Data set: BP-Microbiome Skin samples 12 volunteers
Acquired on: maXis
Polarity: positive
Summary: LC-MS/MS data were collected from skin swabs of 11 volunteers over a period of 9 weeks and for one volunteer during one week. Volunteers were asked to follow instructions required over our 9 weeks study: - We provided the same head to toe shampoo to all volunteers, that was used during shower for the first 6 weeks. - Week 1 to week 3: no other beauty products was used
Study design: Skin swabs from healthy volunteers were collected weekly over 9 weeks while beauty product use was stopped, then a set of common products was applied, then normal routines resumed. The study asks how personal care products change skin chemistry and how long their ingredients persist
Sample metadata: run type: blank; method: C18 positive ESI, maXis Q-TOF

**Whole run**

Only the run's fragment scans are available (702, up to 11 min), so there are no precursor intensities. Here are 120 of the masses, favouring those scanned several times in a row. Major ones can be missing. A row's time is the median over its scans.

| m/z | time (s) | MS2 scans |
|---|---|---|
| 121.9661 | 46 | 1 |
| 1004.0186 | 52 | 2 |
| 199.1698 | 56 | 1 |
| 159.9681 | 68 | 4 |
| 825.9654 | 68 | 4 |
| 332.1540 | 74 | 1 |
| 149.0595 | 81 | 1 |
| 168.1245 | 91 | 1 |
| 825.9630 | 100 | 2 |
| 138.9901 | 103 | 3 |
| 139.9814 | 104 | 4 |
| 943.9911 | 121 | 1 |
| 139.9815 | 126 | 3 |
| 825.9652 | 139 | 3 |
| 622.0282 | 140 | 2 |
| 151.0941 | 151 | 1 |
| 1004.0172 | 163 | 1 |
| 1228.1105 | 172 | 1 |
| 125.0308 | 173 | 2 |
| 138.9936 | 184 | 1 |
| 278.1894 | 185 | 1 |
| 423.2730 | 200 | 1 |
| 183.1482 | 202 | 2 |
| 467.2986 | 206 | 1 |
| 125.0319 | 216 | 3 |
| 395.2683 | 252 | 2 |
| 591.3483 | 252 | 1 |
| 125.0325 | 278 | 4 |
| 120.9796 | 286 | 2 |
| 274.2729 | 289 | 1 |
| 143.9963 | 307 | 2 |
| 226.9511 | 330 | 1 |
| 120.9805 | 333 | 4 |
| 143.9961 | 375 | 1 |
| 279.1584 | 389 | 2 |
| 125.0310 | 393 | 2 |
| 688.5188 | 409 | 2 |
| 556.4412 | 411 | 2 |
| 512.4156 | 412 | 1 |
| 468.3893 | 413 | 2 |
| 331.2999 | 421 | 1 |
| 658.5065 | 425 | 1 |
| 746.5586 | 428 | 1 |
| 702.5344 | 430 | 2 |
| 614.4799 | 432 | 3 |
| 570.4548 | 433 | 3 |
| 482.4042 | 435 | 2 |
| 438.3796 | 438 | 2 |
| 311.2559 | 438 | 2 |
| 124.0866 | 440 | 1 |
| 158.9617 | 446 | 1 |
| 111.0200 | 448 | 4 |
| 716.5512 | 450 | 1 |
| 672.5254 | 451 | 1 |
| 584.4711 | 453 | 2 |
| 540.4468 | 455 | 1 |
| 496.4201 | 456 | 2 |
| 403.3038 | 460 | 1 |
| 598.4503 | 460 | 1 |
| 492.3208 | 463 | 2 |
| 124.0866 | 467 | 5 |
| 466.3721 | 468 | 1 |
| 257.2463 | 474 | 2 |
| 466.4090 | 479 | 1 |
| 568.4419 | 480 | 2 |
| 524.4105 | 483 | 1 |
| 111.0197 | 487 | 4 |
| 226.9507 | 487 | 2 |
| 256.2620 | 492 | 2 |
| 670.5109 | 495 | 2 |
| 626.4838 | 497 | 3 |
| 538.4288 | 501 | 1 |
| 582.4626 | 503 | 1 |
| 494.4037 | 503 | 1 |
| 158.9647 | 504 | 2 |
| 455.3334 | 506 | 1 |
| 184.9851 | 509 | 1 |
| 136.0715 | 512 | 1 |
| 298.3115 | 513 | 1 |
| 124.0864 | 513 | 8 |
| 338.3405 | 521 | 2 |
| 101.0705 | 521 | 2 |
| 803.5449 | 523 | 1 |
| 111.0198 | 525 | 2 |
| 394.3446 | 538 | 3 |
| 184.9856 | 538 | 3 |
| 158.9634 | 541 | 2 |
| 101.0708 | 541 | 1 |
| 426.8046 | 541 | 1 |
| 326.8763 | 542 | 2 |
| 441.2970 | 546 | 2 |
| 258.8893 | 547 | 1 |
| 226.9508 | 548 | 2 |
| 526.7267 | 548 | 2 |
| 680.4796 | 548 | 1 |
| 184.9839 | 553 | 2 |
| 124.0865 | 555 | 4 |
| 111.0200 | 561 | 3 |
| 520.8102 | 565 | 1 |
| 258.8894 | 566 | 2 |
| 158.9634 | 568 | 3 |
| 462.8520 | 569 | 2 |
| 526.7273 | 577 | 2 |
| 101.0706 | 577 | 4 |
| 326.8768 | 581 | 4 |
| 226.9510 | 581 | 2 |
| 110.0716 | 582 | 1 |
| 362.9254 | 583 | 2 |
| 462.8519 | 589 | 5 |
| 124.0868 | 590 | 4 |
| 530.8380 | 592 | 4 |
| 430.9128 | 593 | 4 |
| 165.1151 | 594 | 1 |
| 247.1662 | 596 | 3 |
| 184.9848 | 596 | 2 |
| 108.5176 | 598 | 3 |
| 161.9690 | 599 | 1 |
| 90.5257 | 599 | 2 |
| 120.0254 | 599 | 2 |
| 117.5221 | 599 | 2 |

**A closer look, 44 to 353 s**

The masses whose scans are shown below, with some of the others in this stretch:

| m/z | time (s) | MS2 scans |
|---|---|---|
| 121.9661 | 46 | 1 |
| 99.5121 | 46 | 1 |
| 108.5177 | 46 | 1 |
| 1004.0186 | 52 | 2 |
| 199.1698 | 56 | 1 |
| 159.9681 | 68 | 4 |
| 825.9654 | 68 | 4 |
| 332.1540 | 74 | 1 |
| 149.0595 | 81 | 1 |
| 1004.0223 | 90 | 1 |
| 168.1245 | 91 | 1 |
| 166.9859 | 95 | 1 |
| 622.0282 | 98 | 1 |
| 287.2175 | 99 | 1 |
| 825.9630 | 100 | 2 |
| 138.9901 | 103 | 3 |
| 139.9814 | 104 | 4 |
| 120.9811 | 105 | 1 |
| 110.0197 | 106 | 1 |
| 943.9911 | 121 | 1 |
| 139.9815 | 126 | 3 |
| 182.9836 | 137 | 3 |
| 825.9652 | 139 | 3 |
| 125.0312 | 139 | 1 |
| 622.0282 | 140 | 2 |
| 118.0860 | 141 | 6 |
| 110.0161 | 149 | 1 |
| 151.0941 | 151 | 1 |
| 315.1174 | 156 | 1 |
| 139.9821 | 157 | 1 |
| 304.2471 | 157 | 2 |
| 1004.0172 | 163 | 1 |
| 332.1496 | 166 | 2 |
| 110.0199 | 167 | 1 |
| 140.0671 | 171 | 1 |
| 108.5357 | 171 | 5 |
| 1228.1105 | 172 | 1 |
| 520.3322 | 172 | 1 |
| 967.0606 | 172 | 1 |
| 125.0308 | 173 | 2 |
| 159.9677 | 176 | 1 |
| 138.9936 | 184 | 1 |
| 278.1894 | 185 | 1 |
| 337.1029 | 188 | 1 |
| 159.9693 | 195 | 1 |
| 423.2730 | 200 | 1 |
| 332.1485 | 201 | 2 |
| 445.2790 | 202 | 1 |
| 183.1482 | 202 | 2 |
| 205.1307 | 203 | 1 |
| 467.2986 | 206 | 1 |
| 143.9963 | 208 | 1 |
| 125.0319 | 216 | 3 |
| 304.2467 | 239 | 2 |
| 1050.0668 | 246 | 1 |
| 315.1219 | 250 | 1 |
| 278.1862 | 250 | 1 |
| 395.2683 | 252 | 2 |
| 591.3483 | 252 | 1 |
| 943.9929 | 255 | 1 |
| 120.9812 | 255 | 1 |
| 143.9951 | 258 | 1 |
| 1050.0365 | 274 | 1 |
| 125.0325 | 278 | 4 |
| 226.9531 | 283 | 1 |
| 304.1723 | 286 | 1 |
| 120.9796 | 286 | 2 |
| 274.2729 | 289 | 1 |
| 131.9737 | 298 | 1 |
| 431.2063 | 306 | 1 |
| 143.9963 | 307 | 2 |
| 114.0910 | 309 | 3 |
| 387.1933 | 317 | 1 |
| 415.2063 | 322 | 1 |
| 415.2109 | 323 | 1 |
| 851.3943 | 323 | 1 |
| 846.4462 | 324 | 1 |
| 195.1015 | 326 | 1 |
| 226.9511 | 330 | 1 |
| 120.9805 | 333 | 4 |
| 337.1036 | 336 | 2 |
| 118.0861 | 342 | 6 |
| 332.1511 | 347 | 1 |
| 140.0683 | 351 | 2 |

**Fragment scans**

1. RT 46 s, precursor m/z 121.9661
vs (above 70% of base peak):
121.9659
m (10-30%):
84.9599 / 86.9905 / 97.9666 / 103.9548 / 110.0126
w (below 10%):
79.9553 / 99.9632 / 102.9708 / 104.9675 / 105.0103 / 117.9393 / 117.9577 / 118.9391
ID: Precursor loses H2O to 103.9548, C2H2O to 79.9553.

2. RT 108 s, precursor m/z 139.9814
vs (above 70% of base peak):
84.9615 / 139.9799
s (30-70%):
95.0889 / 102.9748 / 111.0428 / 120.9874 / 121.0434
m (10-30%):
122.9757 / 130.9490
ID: Reads as inorganic or metal-containing ion. Estimated probability 0.80.

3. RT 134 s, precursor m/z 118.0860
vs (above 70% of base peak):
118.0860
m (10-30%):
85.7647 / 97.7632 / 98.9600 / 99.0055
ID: Best ion formula, uncertain: C5H12NO2+.

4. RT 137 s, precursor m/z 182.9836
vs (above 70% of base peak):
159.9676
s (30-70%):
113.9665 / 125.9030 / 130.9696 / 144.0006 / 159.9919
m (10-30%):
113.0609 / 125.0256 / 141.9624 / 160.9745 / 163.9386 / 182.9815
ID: Reads as inorganic or metal-containing ion. A better scan would help confirm this. Estimated probability 0.76.

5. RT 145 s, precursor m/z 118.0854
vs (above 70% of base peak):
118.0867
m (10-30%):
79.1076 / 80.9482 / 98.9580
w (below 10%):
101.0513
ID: Best ion formula, uncertain: C5H12NO2+. A better scan would help confirm this.

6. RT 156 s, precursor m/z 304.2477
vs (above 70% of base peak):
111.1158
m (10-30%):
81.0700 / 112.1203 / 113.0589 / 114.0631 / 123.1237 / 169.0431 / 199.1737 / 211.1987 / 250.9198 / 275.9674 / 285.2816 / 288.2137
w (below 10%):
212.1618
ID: Best ion formula, uncertain: C16H34NO4+. Much of the strong signal is not assigned to this ion.

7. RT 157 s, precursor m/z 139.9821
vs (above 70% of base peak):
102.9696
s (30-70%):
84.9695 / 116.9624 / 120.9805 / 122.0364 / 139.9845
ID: Reads as inorganic or metal-containing ion. A better scan would help confirm this. Estimated probability 0.71.

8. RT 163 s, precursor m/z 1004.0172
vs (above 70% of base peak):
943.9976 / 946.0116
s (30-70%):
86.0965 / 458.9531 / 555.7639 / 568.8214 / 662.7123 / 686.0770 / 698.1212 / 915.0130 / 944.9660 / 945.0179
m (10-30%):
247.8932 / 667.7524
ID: Precursor loses C2H4O2 to 943.9976.

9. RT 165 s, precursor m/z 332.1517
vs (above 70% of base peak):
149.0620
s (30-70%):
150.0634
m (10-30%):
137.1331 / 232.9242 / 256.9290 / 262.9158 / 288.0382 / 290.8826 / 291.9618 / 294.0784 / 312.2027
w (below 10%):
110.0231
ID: Best ion formula, uncertain: C18H22NO5+. A better scan would help confirm this. Much of the strong signal is not assigned to this ion.

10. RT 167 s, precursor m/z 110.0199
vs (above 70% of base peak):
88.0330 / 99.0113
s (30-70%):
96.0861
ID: Reads as inorganic or metal-containing ion. A better scan would help confirm this. Estimated probability 0.78.

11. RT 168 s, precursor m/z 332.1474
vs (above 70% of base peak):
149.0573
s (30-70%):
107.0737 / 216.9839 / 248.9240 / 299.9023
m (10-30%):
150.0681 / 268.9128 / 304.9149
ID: Best ion formula, uncertain: C18H22NO5+. A better scan would help confirm this. Much of the strong signal is not assigned to this ion.

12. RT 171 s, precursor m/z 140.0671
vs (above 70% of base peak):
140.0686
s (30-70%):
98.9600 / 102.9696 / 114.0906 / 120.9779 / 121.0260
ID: Best ion formula, uncertain: C5H11NNaO2+. This ion alone may not settle the call.

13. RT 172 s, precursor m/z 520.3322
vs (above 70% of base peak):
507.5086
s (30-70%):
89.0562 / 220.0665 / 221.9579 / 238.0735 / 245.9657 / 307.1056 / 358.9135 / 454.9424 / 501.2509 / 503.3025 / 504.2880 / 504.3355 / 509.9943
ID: Best ion formula, uncertain: C22H50NO12+. A better scan would help confirm this. Much of the strong signal is not assigned to this ion.

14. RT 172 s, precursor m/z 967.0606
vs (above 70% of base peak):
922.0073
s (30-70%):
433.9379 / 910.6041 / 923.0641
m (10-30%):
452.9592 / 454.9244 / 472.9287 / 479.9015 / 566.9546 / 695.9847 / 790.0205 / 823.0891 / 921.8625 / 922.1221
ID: Precursor loses CO2 to 923.0641, C2H7N to 922.0073.

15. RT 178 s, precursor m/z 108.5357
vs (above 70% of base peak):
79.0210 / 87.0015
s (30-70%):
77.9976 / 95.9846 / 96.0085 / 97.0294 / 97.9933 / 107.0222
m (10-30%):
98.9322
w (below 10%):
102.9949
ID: Unknown.

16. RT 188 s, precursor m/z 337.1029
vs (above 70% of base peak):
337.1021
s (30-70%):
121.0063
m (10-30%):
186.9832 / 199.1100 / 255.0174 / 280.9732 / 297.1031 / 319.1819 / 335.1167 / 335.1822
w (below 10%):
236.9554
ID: Best ion formula, uncertain: C18H18NaO5+. This ion alone may not settle the call.

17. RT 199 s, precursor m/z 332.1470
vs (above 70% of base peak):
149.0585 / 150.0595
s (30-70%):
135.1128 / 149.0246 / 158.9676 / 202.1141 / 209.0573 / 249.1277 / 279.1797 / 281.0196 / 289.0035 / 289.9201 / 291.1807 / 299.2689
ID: Best ion formula, uncertain: C18H22NO5+. A better scan would help confirm this. Much of the strong signal is not assigned to this ion.

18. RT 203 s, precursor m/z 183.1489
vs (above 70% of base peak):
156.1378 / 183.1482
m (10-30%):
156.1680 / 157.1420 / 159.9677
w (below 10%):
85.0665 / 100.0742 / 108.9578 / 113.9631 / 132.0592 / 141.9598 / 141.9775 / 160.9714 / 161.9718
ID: C10H19N2O+; most likely C10H18N2O as [M+H]+. No structure assigned. A better scan would help confirm this. Estimated probability 0.92.
Assigned peaks: m/z 183.1482 C10H19N2O+ precursor | m/z 156.1378 C9H18NO+ (HCN lost) | m/z 100.0742 C5H10NO+ (C5H9N lost)

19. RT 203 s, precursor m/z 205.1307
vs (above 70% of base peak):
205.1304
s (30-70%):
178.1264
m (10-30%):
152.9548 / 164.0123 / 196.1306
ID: Appears at about the same time as scan 18, and the two masses fit one molecule, C10H18N2O, as [M+H]+ there and [M+Na]+ here. So this ion is probably C10H18N2NaO+.

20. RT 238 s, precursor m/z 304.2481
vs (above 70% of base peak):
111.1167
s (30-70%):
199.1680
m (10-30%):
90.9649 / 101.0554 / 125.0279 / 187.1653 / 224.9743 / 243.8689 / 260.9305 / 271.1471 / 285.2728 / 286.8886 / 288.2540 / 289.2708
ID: Best ion formula, uncertain: C16H34NO4+. Much of the strong signal is not assigned to this ion.

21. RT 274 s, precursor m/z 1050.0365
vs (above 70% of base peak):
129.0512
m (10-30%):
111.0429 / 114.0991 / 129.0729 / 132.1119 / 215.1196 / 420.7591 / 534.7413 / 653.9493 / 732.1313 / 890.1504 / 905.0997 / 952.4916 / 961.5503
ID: No confident match or formula.

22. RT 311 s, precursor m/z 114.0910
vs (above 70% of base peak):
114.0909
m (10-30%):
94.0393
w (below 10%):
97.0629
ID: Composition C6H12NO+; not identified further. A better scan would help confirm this.

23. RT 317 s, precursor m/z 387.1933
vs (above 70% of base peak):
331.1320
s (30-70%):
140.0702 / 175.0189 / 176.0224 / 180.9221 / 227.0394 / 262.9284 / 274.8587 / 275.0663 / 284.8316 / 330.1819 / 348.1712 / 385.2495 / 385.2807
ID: Best ion formula, uncertain: C21H27N2O5+. A better scan would help confirm this.

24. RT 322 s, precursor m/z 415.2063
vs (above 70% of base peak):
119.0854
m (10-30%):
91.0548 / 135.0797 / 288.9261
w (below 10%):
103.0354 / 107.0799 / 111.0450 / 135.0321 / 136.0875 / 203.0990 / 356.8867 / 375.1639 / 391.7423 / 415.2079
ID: C22H32NaO6+; most likely C22H32O6 as [M+Na]+. No structure assigned. A better scan would help confirm this. Estimated probability 0.77.
Candidates for C22H32O6 [M+Na]+, with the chance of each: CC(=O)OC1(C)C(OC(=O)C2(C)OC2C)CCC2(C)CC(=O)C(=C(C)C)CC21 (0.25) | other (0.75)
Assigned peaks: m/z 415.2079 C22H32NaO6+ precursor | m/z 135.0797 C9H11O+ | m/z 119.0854 C9H11+ | m/z 111.0450 C6H7O2+ | m/z 91.0548 C7H7+

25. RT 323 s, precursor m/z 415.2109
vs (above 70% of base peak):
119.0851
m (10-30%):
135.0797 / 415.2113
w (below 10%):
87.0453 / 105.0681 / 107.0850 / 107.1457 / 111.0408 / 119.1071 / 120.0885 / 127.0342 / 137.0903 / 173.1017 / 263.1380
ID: C24H31O6+; most likely C24H30O6 as [M+H]+. No structure assigned. Estimated probability 0.78.
Assigned peaks: m/z 415.2113 C24H31O6+ precursor | m/z 135.0797 C9H11O+ | m/z 119.1071 C6H15O2+ | m/z 119.0851 C9H11+ | m/z 107.0850 C8H11+ | m/z 87.0453 C4H7O2+

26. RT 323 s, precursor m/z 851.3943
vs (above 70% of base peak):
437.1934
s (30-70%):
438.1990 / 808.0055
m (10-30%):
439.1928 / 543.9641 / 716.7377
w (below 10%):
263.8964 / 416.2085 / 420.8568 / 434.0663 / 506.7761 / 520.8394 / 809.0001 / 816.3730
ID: Appears at about the same time as scan 25, and together they fit one molecule, C24H30O6, as [M+H]+ there and [2M+Na]+ here. That would make the ion C48H60NaO12+.

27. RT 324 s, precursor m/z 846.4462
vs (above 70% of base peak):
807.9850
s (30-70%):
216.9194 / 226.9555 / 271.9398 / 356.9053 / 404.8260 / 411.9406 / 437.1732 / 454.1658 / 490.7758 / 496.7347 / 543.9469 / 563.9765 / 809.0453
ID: Best ion formula, uncertain: C48H64NO12+. This ion alone may not settle the call. Much of the strong signal is not assigned to this ion.

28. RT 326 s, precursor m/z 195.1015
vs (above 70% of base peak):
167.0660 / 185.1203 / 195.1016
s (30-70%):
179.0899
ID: Best ion formula, uncertain: C11H15O3+. A better scan would help confirm this.

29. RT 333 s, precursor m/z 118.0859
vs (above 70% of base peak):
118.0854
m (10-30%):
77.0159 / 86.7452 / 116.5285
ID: Best ion formula, uncertain: C5H12NO2+. A better scan would help confirm this.

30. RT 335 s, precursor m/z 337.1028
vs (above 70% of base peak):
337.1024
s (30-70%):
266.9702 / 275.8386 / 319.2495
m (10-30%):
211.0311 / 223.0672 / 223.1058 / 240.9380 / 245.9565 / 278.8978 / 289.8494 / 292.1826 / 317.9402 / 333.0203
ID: Best ion formula, uncertain: C18H18NaO5+. This ion alone may not settle the call. Much of the strong signal is not assigned to this ion.

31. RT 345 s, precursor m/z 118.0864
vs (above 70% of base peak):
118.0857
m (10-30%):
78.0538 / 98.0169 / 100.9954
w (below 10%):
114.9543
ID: Best ion formula, uncertain: C5H12NO2+.

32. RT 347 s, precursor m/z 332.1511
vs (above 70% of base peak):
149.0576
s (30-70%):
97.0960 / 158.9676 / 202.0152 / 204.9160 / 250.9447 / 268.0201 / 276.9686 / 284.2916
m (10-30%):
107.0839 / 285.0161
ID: Best ion formula, uncertain: C18H22NO5+. A better scan would help confirm this. Much of the strong signal is not assigned to this ion.

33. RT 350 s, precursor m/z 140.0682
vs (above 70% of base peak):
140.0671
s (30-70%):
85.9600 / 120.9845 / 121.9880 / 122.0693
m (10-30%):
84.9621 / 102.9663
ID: Best ion formula, uncertain: C5H11NNaO2+. This ion alone may not settle the call. Much of the strong signal is not assigned to this ion.

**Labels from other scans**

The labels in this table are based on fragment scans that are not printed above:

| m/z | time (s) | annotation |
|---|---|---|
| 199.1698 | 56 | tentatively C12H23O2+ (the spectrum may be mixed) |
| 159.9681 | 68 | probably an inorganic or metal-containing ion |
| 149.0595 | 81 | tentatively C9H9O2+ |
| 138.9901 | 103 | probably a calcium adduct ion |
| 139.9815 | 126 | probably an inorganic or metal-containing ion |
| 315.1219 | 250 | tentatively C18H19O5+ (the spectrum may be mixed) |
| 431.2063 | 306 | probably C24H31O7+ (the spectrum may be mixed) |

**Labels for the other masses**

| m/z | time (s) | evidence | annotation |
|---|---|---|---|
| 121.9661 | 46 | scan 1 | unknown |
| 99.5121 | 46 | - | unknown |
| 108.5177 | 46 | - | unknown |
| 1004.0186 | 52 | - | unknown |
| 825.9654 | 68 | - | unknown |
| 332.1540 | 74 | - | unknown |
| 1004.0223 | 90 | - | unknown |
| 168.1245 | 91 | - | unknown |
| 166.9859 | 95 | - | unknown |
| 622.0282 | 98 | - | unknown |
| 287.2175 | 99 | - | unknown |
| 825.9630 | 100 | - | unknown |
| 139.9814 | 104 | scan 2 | probably an inorganic or metal-containing ion |
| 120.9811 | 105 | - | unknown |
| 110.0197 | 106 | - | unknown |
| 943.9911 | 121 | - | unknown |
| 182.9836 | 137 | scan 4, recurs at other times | probably an inorganic or metal-containing ion (perhaps background, or a peak's tail) |
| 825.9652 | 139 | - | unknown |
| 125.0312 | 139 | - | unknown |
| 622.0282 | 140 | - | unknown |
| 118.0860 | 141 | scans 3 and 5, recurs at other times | tentatively C5H12NO2+ (perhaps background, or a peak's tail) |
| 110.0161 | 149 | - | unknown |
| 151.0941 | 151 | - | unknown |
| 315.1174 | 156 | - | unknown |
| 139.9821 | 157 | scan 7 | probably an inorganic or metal-containing ion |
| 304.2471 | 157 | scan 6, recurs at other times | tentatively C16H34NO4+ (the spectrum may be mixed) (perhaps background, or a peak's tail) |
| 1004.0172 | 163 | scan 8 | unknown |
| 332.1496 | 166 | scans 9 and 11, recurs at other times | tentatively C18H22NO5+ (the spectrum may be mixed) (perhaps background, or a peak's tail) |
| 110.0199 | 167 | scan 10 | probably an inorganic or metal-containing ion |
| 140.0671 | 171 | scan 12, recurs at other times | tentatively C5H11NNaO2+ (perhaps background, or a peak's tail) |
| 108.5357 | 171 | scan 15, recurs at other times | unknown (perhaps background, or a peak's tail) |
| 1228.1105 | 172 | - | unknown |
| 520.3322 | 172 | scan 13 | tentatively C22H50NO12+ (the spectrum may be mixed) |
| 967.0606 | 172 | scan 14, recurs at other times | unknown (perhaps background, or a peak's tail) |
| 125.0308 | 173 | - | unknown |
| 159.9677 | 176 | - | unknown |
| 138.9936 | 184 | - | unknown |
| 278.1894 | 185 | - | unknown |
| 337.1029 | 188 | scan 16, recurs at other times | tentatively C18H18NaO5+ (perhaps background, or a peak's tail) |
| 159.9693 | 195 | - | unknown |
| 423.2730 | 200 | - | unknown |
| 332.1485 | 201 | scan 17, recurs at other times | tentatively C18H22NO5+ (the spectrum may be mixed) (perhaps background, or a peak's tail) |
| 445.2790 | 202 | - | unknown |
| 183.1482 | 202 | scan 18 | probably C10H18N2O [M+H]+ |
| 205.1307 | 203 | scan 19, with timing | probably [M+Na]+ of the molecule that gives 183.1482 (C10H18N2O) |
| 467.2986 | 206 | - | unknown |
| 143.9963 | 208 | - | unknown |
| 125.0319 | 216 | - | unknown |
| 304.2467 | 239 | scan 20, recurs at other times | tentatively C16H34NO4+ (the spectrum may be mixed) (perhaps background, or a peak's tail) |
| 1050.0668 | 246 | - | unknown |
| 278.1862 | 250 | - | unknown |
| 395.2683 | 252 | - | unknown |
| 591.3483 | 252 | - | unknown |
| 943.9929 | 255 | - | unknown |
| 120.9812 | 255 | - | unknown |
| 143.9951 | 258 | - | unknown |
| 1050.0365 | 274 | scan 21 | unknown |
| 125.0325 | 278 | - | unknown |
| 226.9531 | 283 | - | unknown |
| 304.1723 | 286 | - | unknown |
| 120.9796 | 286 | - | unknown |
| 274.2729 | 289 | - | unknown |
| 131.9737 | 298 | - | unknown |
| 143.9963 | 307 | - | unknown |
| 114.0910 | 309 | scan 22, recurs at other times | probably C6H12NO+ (perhaps background, or a peak's tail) |
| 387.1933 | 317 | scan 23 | tentatively C21H27N2O5+ |
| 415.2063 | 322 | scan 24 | probably C22H32O6 [M+Na]+ |
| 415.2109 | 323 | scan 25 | probably C24H30O6 [M+H]+ |
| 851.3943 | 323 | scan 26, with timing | probably [2M+Na]+ of the molecule that gives 415.2109 (C24H30O6) |
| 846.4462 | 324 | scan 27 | tentatively C48H64NO12+ (the spectrum may be mixed) |
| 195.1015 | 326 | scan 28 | tentatively C11H15O3+ |
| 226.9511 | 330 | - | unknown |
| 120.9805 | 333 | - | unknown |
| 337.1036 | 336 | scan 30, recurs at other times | tentatively C18H18NaO5+ (the spectrum may be mixed) (perhaps background, or a peak's tail) |
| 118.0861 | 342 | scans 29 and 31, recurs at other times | tentatively C5H12NO2+ (perhaps background, or a peak's tail) |
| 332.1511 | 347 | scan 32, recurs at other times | tentatively C18H22NO5+ (the spectrum may be mixed) (perhaps background, or a peak's tail) |
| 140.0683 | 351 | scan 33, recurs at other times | tentatively C5H11NNaO2+ (the spectrum may be mixed) (perhaps background, or a peak's tail) |

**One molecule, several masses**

- At 202 s, 2 masses probably come from one molecule, C10H18N2O: 183.1482 [M+H]+ and 205.1307 [M+Na]+.
- At 323 s, 2 masses probably come from one molecule, C24H30O6: 415.2109 [M+H]+ and 851.3943 [2M+Na]+.